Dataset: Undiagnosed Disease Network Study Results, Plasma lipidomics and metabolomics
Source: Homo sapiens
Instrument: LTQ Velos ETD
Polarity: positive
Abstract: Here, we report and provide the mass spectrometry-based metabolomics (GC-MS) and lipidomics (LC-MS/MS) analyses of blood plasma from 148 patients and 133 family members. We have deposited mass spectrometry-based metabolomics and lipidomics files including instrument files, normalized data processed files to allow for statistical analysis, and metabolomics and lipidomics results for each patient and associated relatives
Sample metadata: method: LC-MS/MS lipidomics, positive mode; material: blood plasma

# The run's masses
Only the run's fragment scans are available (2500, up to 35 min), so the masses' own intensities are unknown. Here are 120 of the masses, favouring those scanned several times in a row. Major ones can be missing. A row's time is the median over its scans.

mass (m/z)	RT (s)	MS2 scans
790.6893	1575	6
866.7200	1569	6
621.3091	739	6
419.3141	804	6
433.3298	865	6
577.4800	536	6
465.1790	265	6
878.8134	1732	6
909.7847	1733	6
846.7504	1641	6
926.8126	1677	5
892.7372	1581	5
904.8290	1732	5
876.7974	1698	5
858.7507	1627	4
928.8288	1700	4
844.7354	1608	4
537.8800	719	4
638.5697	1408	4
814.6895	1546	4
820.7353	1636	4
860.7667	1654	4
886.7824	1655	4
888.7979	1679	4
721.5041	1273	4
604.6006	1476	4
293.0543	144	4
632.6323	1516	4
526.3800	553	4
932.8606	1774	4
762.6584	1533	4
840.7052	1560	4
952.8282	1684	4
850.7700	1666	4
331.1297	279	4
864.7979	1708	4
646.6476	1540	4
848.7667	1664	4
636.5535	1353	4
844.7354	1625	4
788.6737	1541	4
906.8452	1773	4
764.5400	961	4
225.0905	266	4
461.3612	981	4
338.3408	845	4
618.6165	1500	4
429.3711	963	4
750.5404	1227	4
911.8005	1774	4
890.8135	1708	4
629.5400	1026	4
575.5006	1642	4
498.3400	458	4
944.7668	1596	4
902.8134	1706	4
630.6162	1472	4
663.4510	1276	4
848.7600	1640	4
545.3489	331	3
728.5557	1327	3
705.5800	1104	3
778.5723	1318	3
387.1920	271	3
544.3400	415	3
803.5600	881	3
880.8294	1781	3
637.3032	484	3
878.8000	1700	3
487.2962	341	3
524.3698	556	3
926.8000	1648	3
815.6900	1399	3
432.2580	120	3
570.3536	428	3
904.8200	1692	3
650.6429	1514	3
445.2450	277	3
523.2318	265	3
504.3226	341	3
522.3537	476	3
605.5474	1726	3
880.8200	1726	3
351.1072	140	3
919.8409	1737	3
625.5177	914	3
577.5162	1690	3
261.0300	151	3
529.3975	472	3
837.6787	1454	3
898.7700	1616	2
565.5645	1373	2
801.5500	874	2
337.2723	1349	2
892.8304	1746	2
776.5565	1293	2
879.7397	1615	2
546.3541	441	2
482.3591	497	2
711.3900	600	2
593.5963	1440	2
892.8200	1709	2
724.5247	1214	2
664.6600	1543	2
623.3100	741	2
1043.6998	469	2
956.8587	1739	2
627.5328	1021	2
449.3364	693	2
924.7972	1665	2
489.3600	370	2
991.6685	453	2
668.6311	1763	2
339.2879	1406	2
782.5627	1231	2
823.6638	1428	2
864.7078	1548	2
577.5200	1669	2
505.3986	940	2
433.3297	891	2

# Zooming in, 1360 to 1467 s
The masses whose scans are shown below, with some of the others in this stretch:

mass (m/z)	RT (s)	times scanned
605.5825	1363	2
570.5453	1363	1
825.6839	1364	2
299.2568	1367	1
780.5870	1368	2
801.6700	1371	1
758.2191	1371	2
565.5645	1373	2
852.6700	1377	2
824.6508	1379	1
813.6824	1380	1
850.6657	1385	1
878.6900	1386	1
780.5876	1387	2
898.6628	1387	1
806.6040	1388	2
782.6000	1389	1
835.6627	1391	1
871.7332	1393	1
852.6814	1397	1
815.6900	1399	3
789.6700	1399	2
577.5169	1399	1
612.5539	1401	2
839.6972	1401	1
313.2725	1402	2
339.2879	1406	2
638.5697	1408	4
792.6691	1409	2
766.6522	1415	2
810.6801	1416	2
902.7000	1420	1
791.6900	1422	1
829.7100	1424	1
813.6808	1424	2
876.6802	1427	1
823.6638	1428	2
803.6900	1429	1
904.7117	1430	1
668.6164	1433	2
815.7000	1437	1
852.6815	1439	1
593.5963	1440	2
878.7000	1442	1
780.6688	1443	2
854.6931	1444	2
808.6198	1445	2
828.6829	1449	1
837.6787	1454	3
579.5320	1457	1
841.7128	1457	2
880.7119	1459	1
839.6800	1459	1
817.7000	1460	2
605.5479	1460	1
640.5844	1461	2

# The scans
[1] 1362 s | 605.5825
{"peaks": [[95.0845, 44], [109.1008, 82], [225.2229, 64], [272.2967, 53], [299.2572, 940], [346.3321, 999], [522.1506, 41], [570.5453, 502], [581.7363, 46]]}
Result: Reads as inorganic or metal-containing ion. A better scan would help confirm this. (p = 0.78)

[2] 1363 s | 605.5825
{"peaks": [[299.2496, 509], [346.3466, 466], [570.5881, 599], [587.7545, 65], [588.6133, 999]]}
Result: Reads as inorganic or metal-containing ion. A better scan would help confirm this. (p = 0.78)

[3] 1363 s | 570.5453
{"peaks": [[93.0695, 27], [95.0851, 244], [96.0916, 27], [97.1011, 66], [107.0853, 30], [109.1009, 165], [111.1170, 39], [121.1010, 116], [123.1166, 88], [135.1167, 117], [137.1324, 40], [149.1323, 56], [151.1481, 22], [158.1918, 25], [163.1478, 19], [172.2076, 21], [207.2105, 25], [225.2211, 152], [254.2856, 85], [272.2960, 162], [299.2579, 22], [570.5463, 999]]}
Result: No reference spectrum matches. No confident formula. Fragments with one fitting formula: 163.1478 C12H19+, 151.1481 C11H19+, 149.1323 C11H17+, 137.1324 C10H17+, 135.1167 C10H15+, 123.1166 C9H15+, 121.1010 C9H13+, 111.1170 C8H15+, 109.1009 C8H13+, 107.0853 C8H11+, 97.1011 C7H13+, 95.0851 C7H11+, 93.0695 C7H9+.

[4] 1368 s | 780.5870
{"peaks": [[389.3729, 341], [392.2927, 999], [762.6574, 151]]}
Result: Composition C45H83NO7P+; not identified further. (p = 0.98) Class: Glycerophospholipids. A better scan would help confirm this.

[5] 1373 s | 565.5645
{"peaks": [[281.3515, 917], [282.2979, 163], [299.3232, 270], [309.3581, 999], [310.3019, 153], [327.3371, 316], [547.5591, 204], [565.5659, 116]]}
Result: Composition C36H73N2O2+; not identified further. A better scan would help confirm this. Much of the strong signal is not assigned to this ion.

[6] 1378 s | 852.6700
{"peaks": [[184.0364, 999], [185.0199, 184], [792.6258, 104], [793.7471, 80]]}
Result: Tentatively the lipid PC O-42:5 (C50H92NO7P, [M+H]+). What was isolated is the M+2 isotope of that ion. (p = 0.54)

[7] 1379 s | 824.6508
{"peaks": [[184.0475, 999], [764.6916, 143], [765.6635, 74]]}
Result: Tentative composition C48H91NO7P+. A better scan would help confirm this. Much of the strong signal is not assigned to this ion.

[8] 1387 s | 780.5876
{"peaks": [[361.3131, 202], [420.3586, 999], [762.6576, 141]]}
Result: Tentative composition C45H83NO7P+. A better scan would help confirm this. (p = 0.83).
Assigned peaks: 420.3586 C23H51NO3P+

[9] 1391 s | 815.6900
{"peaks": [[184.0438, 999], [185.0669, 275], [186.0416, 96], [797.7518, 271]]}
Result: Tentatively the lipid SM 42:2;O2 (C47H93N2O6P, [M+H]+). What was isolated is the M+2 isotope of that ion. (p = 0.62)

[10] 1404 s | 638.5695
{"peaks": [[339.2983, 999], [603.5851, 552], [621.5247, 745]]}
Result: Tentative composition C39H76NO5+. A better scan would help confirm this. Much of the strong signal is not assigned to this ion.

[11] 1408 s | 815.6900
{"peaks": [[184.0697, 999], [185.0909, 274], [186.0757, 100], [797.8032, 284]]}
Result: Tentative composition C47H94N2O6P+. What was isolated is the M+2 isotope of that ion.

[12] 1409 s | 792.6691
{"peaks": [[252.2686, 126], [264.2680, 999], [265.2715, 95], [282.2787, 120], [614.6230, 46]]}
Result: Probably HexCer 42:2;O2, C48H91NO8, as [M+H-H2O]+. (p = 0.82).
Assigned peaks: 614.6230 C42H80NO+; 282.2787 C18H36NO+; 264.2680 C18H34N+; 252.2686 C17H34N+

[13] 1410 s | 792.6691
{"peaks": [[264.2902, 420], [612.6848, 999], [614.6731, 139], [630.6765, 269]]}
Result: Composition C48H90NO7+; not identified further. A better scan would help confirm this. Much of the strong signal is not assigned to this ion.

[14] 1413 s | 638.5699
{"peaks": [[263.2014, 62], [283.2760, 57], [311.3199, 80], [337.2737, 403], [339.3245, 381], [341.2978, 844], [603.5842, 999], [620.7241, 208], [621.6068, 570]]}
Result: Tentative composition C39H76NO5+. Much of the strong signal is not assigned to this ion.

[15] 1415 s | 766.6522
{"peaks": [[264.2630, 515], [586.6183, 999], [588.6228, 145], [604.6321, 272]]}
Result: Composition C46H88NO7+; not identified further. A better scan would help confirm this.

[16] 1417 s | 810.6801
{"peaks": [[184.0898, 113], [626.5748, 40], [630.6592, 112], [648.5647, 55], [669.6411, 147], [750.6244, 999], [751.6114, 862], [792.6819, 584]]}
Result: Tentative composition C48H92NO8+. A better scan would help confirm this.

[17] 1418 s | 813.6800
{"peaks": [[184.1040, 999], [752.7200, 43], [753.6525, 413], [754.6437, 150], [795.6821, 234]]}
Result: Tentative composition C47H94N2O6P+. A better scan would help confirm this. Much of the strong signal is not assigned to this ion.

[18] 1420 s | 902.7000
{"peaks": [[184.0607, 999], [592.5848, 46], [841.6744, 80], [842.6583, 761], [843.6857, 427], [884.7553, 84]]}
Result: Tentatively the lipid PC O-46:7 (C54H96NO7P, [M+H]+). A better scan would help confirm this. (p = 0.67).
Assigned peaks: 843.6857 C52H94NO5P+•; 184.0607 C8H10NO4+

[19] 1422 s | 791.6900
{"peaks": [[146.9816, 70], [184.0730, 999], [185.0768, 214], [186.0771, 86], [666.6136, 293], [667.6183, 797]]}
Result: Tentative composition C45H94N2O6P+. What was isolated is the M+2 isotope of that ion.

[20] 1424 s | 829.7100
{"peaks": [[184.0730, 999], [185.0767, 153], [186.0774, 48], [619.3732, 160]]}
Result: sphingomyelin; SM 43:1;O2; C48H97N2O6P; [M+H]+.
Assigned peaks: 184.0730 C5H15NO4P+

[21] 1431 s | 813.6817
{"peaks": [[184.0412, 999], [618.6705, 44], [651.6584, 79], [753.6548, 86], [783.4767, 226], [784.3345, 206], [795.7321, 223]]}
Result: Tentative composition C47H94N2O6P+. A better scan would help confirm this.

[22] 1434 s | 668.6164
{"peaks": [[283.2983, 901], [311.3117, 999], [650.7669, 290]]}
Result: Tentative composition C41H82NO5+. A better scan would help confirm this.

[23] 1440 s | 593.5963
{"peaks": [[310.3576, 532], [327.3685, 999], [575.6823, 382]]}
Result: Composition C38H77N2O2+; not identified further. A better scan would help confirm this. Much of the strong signal is not assigned to this ion.

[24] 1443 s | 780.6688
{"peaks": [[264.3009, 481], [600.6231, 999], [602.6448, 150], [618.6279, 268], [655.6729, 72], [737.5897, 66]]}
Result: Composition C47H90NO7+; not identified further. A better scan would help confirm this.

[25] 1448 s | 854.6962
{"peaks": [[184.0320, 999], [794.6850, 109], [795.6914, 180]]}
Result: Tentative composition C50H97NO7P+.

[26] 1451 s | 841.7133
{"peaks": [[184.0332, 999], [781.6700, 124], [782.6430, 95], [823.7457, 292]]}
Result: Composition C49H98N2O6P+; not identified further. A better scan would help confirm this. Much of the strong signal is not assigned to this ion.

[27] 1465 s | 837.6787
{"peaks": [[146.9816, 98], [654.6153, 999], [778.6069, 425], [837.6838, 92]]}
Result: Probably SM 42:1;O2, C47H95N2O6P, as [M+Na]+. (p = 0.83).
Assigned peaks: 837.6838 precursor; 778.6069 C44H86NNaO6P+ loss of C3H9N; 146.9816 C2H5NaO4P+

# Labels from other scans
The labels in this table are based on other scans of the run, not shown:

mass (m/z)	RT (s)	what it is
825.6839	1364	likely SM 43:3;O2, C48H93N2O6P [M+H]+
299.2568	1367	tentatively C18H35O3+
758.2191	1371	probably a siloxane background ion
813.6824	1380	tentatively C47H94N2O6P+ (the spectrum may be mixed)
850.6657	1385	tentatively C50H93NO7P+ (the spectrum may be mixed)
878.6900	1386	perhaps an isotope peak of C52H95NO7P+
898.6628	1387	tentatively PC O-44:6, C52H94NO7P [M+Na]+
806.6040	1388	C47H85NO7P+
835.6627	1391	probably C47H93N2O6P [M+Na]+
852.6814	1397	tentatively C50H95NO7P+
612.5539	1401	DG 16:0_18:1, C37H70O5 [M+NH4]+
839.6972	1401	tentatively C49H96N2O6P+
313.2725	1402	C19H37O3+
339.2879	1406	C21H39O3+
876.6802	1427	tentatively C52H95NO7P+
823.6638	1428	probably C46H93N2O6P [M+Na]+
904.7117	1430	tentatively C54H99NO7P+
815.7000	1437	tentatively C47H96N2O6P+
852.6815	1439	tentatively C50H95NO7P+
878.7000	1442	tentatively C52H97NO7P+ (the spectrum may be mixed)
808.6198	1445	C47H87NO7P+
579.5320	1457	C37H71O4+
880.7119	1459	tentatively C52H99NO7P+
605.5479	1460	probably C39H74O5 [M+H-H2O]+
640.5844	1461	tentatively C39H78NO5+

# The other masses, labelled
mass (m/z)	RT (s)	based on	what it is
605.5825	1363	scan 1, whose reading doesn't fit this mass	unassigned
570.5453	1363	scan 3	unassigned
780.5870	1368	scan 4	probably C45H83NO7P+
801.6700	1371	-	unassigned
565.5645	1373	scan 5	probably C36H73N2O2+ (the spectrum may be mixed)
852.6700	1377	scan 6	perhaps an isotope peak of C50H93NO7P+
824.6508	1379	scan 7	tentatively C48H91NO7P+ (the spectrum may be mixed)
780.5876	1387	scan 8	tentatively C45H83NO7P+
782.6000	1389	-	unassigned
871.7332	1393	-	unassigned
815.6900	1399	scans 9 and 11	perhaps an isotope peak of C47H94N2O6P+
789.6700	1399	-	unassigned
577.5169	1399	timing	probably [M+H-H2O]+ of the molecule that gives 612.5539 (DG 16:0_18:1)
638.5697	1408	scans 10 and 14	tentatively C39H76NO5+ (the spectrum may be mixed)
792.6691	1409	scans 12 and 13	likely HexCer 42:2;O2, C48H91NO8 [M+H-H2O]+
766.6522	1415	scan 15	probably C46H88NO7+
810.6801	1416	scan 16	tentatively C48H92NO8+
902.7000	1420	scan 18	tentatively PC O-46:7, C54H96NO7P [M+H]+
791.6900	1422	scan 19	perhaps an isotope peak of C45H94N2O6P+
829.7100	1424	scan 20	SM 43:1;O2, C48H97N2O6P [M+H]+
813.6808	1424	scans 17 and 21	tentatively C47H94N2O6P+ (the spectrum may be mixed)
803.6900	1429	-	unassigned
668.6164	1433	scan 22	tentatively C41H82NO5+
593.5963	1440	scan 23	probably C38H77N2O2+ (the spectrum may be mixed)
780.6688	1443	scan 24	probably C47H90NO7+
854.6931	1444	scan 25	tentatively C50H97NO7P+
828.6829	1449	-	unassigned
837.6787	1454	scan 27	likely SM 42:1;O2, C47H95N2O6P [M+Na]+
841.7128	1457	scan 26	probably C49H98N2O6P+ (the spectrum may be mixed)
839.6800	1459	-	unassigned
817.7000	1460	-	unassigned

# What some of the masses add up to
- At 1401 s, 2 masses probably come from one molecule, DG 16:0_18:1 (C37H70O5): 612.5539 [M+NH4]+ and 577.5169 [M+H-H2O]+.